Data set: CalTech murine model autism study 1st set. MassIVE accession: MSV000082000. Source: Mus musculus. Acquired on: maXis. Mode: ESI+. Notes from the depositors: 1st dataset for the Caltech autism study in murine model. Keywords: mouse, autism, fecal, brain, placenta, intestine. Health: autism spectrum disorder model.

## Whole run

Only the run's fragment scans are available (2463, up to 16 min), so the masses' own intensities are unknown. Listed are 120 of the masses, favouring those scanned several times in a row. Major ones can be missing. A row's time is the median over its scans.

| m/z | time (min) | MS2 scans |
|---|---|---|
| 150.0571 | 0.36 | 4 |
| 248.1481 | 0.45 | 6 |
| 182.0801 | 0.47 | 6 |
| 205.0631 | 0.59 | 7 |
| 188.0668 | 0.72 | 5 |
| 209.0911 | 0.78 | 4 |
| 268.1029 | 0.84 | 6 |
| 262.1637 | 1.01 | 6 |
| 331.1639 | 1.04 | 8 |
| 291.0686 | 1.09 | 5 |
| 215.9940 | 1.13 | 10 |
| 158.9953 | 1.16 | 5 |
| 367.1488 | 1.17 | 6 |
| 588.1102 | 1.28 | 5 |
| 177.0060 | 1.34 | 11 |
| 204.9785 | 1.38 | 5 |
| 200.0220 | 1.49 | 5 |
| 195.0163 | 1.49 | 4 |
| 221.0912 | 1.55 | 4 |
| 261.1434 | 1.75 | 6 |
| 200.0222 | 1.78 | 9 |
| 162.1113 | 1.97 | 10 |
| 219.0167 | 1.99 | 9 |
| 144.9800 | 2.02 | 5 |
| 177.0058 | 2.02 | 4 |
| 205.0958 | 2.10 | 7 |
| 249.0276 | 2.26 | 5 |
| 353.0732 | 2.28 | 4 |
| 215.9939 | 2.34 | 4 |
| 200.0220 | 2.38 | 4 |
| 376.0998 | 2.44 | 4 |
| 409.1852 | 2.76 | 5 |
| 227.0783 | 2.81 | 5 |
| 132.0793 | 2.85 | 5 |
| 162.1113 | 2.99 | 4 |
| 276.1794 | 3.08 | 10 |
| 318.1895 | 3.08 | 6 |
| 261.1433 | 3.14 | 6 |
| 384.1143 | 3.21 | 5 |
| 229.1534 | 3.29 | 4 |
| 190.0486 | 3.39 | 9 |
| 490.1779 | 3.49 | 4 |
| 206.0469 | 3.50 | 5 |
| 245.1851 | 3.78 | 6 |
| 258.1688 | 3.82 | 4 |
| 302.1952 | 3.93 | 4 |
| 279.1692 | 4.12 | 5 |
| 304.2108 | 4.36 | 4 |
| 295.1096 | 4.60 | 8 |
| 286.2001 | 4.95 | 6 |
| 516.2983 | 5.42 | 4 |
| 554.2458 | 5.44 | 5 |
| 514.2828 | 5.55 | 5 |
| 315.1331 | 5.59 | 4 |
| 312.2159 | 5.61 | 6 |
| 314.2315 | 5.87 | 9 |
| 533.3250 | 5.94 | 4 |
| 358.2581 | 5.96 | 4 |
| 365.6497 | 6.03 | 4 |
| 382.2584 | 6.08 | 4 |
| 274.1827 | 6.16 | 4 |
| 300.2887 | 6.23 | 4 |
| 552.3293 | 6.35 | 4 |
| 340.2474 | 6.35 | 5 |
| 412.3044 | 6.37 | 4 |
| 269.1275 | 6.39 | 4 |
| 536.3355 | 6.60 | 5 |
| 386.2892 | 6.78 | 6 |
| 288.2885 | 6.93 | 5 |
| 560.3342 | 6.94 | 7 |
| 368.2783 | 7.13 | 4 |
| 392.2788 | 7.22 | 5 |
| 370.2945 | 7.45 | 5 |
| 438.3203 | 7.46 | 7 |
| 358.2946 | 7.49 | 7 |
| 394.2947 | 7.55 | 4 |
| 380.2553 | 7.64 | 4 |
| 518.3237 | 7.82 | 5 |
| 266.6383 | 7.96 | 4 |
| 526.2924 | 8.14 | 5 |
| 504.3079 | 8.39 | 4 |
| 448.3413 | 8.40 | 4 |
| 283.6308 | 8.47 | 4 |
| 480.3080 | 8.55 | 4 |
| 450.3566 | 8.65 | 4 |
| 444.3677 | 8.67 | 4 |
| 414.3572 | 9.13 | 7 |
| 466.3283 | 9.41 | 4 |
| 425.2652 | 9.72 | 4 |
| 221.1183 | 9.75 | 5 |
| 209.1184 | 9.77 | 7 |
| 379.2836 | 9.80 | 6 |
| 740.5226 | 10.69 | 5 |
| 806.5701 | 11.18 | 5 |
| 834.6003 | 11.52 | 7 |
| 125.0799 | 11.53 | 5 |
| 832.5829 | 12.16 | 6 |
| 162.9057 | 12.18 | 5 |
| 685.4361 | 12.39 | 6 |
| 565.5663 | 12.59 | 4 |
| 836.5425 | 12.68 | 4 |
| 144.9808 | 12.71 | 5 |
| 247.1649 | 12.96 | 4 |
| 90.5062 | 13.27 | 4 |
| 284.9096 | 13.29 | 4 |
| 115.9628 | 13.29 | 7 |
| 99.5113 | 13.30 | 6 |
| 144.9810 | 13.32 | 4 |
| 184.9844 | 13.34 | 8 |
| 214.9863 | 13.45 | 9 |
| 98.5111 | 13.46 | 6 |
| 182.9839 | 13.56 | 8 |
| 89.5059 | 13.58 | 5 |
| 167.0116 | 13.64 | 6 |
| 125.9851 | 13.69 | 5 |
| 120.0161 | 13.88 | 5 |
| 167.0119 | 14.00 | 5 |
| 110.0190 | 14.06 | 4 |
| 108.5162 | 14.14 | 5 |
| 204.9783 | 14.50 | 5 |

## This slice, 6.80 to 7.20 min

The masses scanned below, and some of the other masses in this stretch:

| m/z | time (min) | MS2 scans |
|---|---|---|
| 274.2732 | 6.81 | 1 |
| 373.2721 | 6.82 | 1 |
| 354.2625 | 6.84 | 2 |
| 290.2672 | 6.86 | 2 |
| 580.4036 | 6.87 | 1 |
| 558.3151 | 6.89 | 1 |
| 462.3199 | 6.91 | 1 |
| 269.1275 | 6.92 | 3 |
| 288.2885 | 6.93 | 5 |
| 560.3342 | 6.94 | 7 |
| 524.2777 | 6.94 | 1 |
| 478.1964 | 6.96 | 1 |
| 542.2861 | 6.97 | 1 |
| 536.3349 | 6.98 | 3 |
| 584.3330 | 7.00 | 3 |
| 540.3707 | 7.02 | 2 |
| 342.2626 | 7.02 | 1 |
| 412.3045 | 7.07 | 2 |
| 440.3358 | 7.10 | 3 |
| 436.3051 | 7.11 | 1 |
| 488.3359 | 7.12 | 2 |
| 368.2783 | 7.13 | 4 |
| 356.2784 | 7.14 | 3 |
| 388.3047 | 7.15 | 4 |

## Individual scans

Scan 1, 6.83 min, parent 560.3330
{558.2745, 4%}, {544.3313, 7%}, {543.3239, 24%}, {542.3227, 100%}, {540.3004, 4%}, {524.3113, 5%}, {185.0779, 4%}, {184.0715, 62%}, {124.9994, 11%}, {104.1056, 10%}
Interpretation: Probably LPC 20:4;O, C28H50NO8P, as [M+H]+.
Peak assignments: m/z 104.1056 C5H14NO+ | m/z 124.9994 C2H6O4P+ | m/z 184.0715 C5H15NO4P+ | m/z 185.0779 C9H13O4+ | m/z 524.3113 C28H47NO6P+ (2 H2O lost) | m/z 542.3227 C28H49NO7P+ (H2O lost)

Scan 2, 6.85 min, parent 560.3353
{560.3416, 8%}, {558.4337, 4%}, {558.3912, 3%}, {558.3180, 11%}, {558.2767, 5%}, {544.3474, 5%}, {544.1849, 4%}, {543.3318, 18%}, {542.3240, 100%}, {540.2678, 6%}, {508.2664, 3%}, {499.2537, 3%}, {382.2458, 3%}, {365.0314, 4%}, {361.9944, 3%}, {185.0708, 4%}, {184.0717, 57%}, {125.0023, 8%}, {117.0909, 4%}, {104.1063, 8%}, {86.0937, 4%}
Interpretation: Probably LPC 20:4;O, C28H50NO8P, as [M+H]+.
Peak assignments: m/z 104.1063 C5H14NO+ | m/z 184.0717 C5H15NO4P+ | m/z 542.3240 C28H49NO7P+ (H2O lost)

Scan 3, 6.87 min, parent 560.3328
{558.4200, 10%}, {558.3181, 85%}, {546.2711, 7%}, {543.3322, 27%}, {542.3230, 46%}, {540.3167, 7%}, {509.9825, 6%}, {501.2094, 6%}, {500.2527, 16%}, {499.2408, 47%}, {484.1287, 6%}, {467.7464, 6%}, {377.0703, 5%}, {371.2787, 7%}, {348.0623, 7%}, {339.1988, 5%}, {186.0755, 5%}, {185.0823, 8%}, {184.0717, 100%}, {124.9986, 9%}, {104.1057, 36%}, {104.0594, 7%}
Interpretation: Tentatively the lipid PC 20:3 (C28H50NO8P, [M+H]+).
Peak assignments: m/z 104.1057 C5H14NO+ | m/z 124.9986 C2H6O4P+ | m/z 184.0717 C5H15NO4P+ | m/z 542.3230 C28H49NO7P+ (H2O lost)

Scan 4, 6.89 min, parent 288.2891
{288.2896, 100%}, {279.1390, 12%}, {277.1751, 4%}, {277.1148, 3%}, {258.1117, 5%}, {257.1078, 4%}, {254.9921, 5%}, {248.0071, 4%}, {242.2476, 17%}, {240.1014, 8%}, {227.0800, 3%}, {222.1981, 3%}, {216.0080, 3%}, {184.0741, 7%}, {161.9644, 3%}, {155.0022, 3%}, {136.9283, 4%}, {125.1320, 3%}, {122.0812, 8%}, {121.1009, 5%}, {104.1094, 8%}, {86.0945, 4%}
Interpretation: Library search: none. Formula: undetermined. Neutral losses: C2H6O to 242.2476. Small ions: 86.0945 C5H12N+.

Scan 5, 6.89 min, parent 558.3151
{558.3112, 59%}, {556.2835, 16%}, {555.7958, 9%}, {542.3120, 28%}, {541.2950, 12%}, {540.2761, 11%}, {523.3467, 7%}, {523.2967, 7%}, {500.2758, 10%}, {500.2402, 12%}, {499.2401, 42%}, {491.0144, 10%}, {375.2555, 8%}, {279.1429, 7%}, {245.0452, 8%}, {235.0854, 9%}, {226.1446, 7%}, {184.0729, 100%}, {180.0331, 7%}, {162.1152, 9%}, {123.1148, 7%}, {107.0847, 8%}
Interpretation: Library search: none. Ranked ion formulas (unconfirmed): C28H49NO8P+ 0.10. Neutral losses: C3H9N to 499.2401. Small ions: 107.0847 C8H11+.

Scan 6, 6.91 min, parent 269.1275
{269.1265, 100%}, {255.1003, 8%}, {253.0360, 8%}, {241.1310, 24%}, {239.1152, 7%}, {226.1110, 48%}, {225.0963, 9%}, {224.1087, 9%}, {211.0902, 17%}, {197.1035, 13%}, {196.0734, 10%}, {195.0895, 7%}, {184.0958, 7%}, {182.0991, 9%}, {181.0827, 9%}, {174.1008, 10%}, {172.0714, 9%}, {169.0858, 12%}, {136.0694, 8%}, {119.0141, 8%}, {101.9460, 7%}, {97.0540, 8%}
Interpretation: C16H17N2O2+; most likely C16H16N2O2 as [M+H]+. No structure assigned.

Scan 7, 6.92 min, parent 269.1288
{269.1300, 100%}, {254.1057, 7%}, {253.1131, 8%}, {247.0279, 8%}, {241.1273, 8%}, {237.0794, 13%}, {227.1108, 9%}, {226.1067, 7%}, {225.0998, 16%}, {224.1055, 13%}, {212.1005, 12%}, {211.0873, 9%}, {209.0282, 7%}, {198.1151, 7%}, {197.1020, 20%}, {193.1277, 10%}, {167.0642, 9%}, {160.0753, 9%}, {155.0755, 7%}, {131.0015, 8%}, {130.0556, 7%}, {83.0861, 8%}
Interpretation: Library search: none. Formula: undetermined. Neutral losses: CH3NO to 224.1055. Small ions: 83.0861 C6H11+.

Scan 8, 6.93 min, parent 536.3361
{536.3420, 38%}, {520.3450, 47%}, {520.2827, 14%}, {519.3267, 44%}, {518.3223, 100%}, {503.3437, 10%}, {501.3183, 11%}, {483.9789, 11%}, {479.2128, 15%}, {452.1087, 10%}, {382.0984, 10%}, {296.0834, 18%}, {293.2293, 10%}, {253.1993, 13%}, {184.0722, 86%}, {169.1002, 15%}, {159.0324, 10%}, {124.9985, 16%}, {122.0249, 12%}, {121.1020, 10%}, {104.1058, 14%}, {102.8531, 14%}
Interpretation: Probably PC 18:1, C26H50NO8P, as [M+H]+. A better scan would help confirm this.
Peak assignments: m/z 104.1058 C5H14NO+ | m/z 124.9985 C2H6O4P+ | m/z 169.1002 C13H13+ | m/z 184.0722 C5H15NO4P+ | m/z 293.2293 C15H33O5+ | m/z 518.3223 C26H49NO7P+ (H2O lost)

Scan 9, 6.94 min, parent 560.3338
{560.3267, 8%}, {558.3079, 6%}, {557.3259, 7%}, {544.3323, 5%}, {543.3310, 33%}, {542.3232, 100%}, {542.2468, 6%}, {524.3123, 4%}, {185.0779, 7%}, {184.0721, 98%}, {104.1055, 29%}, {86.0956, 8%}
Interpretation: Probably LPC 20:4;O, C28H50NO8P, as [M+H]+.
Peak assignments: m/z 86.0956 C5H12N+ | m/z 104.1055 C5H14NO+ | m/z 184.0721 C5H15NO4P+ | m/z 542.3232 C28H49NO7P+ (H2O lost) | m/z 560.3267 C28H51NO8P+ (precursor)

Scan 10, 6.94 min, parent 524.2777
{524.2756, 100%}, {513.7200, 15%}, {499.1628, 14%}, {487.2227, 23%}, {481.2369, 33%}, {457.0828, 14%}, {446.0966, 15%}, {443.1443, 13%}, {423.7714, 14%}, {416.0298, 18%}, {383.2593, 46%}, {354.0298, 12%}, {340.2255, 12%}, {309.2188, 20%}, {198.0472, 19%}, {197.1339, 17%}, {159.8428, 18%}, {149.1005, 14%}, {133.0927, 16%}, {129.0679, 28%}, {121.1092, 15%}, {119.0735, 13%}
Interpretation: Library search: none. Formula: undetermined. Neutral losses: C2H8NO4P to 383.2593.

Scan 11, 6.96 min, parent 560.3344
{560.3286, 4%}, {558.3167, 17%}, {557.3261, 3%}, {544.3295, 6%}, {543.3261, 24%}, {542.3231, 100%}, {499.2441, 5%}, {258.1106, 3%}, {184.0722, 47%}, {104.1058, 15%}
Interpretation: Probably LPC 20:4;O, C28H50NO8P, as [M+H]+.
Peak assignments: m/z 104.1058 C5H14NO+ | m/z 184.0722 C5H15NO4P+ | m/z 542.3231 C28H49NO7P+ (H2O lost) | m/z 560.3286 C28H51NO8P+ (precursor)

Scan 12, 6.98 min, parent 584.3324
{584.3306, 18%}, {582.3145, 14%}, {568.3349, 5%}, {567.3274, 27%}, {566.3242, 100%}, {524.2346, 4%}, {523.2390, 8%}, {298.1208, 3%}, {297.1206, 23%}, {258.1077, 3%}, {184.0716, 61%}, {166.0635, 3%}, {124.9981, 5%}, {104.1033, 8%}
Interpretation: C30H51NO8P+; most likely C30H50NO8P as [M+H]+. No structure assigned. Likely class: Glycerophospholipids.
Peak assignments: m/z 124.9981 C2H6O4P+ | m/z 184.0716 C5H15NO4P+ | m/z 297.1206 C15H22O4P+ | m/z 566.3242 C30H49NO7P+ (H2O lost) | m/z 584.3306 C30H51NO8P+ (precursor)

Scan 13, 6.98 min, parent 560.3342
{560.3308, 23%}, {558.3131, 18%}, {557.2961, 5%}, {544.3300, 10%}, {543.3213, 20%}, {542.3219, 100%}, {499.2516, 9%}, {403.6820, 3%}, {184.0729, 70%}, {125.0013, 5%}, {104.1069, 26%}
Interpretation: Probably LPC 20:4;O, C28H50NO8P, as [M+H]+.
Peak assignments: m/z 104.1069 C5H14NO+ | m/z 542.3219 C28H49NO7P+ (H2O lost) | m/z 560.3308 C28H51NO8P+ (precursor)

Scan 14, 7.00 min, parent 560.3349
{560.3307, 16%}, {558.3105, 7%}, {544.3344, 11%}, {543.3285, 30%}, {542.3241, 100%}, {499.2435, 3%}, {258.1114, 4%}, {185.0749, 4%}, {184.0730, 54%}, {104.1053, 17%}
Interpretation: Probably LPC 20:4;O, C28H50NO8P, as [M+H]+.
Peak assignments: m/z 104.1053 C5H14NO+ | m/z 258.1114 C15H16NO3+ | m/z 542.3241 C28H49NO7P+ (H2O lost) | m/z 560.3307 C28H51NO8P+ (precursor)

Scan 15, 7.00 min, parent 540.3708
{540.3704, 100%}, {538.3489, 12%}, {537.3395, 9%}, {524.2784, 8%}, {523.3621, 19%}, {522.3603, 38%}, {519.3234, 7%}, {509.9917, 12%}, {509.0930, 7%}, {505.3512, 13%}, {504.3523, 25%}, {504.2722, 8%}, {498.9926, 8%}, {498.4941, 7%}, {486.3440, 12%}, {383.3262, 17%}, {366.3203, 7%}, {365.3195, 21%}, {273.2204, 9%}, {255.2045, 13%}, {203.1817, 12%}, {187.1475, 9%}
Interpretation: Composition C30H54NO5S+; not identified further. A better scan would help confirm this.

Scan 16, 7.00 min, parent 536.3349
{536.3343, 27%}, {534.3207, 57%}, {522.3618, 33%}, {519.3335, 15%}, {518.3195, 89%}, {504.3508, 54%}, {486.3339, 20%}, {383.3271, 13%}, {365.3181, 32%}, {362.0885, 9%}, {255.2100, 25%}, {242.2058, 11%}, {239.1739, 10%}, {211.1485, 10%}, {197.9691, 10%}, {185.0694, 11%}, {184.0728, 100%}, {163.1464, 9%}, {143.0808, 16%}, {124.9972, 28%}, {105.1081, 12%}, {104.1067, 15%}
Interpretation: Probably PC 18:1, C26H50NO8P, as [M+H]+. A better scan would help confirm this.
Peak assignments: m/z 104.1067 C5H14NO+ | m/z 163.1464 C12H19+ | m/z 211.1485 C16H19+ | m/z 239.1739 C11H28O3P+ | m/z 255.2100 C19H27+ | m/z 518.3195 C26H49NO7P+ (H2O lost) | m/z 536.3343 C26H51NO8P+ (precursor)

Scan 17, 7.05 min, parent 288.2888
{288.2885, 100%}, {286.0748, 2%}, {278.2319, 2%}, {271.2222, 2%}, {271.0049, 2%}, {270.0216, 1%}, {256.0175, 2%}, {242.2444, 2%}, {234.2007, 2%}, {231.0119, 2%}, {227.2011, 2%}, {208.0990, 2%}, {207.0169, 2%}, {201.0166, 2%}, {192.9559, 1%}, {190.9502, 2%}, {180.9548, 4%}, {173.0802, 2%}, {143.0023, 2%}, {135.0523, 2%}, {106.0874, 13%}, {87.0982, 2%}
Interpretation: Best ion formula, uncertain: C17H38NO2+.

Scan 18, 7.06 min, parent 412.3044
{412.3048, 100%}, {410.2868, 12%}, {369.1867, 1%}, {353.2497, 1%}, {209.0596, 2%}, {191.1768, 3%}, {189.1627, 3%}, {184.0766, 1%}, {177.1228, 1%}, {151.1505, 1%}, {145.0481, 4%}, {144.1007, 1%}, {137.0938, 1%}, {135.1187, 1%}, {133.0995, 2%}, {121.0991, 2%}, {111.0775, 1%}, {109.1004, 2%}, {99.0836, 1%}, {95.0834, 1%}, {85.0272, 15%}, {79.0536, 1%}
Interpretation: Lipid: CAR 16:2;O (C23H41NO5, [M+H]+).
Peak assignments: m/z 79.0536 C6H7+ | m/z 85.0272 C4H5O2+ | m/z 95.0834 C7H11+ | m/z 109.1004 C8H13+ | m/z 121.0991 C9H13+ | m/z 133.0995 C10H13+ | m/z 137.0938 C9H13O+ | m/z 144.1007 C7H14NO2+ | m/z 145.0481 C6H9O4+ | m/z 189.1627 C14H21+ | m/z 191.1768 C14H23+ | m/z 412.3048 C23H42NO5+ (precursor)

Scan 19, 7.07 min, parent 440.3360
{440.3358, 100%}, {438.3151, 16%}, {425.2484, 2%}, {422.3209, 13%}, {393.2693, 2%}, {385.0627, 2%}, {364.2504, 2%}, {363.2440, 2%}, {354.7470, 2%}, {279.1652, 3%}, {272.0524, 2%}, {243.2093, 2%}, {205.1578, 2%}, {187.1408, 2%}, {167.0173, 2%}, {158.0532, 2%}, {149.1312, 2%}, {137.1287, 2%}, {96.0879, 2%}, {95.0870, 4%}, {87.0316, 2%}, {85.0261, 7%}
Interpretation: Best ion formula, uncertain: C25H46NO5+.

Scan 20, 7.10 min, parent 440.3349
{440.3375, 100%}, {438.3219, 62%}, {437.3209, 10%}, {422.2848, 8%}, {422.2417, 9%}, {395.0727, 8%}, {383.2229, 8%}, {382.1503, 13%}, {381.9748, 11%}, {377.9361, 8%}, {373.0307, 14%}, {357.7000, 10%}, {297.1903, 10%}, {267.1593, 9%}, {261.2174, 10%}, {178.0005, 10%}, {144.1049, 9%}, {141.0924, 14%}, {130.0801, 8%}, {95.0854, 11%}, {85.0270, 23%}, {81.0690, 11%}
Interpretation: Best ion formula, uncertain: C25H46NO5+.

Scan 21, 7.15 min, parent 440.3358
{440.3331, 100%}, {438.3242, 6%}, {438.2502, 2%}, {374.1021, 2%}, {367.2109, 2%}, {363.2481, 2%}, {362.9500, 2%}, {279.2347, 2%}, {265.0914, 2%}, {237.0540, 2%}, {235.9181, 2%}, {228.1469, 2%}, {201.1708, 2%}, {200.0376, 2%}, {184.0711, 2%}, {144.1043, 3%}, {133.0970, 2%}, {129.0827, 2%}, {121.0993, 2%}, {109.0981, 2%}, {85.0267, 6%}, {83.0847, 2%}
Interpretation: Best ion formula, uncertain: C25H46NO5+. A better scan would help confirm this.

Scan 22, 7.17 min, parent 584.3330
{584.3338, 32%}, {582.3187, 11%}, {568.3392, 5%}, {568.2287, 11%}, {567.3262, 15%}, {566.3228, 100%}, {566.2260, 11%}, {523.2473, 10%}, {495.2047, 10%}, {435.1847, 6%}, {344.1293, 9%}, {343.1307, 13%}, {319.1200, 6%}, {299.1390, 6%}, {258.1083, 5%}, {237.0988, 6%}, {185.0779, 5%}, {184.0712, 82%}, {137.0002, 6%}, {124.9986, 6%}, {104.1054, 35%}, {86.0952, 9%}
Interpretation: C30H51NO8P+; most likely C30H50NO8P as [M+H]+. No structure assigned. Likely class: Glycerophospholipids.
Peak assignments: m/z 86.0952 C5H12N+ | m/z 104.1054 C5H14NO+ | m/z 124.9986 C2H6O4P+ | m/z 137.0002 C3H6O4P+ | m/z 184.0712 C5H15NO4P+ | m/z 185.0779 C9H13O4+ | m/z 343.1307 C16H24O6P+ | m/z 566.3228 C30H49NO7P+ (H2O lost) | m/z 584.3338 C30H51NO8P+ (precursor)

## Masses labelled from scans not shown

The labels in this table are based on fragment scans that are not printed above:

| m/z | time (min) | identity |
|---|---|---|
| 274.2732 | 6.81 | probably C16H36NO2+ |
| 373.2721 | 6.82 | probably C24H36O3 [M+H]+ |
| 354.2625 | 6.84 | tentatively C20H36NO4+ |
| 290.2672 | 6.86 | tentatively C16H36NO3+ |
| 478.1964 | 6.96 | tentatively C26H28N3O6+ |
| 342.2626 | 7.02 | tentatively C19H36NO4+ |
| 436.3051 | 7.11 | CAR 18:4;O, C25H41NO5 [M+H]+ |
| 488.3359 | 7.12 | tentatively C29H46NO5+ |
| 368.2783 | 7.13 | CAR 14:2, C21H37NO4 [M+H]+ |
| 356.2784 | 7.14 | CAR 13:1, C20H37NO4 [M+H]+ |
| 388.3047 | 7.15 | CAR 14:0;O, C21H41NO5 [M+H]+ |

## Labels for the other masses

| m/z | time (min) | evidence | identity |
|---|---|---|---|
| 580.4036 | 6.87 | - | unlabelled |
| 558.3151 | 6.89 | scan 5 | unlabelled |
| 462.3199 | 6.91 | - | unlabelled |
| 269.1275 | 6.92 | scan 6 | probably C16H16N2O2 [M+H]+ |
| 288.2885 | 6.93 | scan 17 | tentatively C17H38NO2+ |
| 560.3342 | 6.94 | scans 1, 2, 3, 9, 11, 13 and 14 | likely LPC 20:4;O, C28H50NO8P [M+H]+ |
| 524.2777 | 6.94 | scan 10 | unlabelled |
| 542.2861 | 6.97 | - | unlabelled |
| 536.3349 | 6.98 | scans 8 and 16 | likely PC 18:1, C26H50NO8P [M+H]+ |
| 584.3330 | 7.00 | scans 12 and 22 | probably C30H50NO8P [M+H]+ |
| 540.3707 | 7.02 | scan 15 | probably C30H54NO5S+ |
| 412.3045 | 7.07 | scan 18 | CAR 16:2;O, C23H41NO5 [M+H]+ |
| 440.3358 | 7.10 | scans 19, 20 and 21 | tentatively C25H46NO5+ |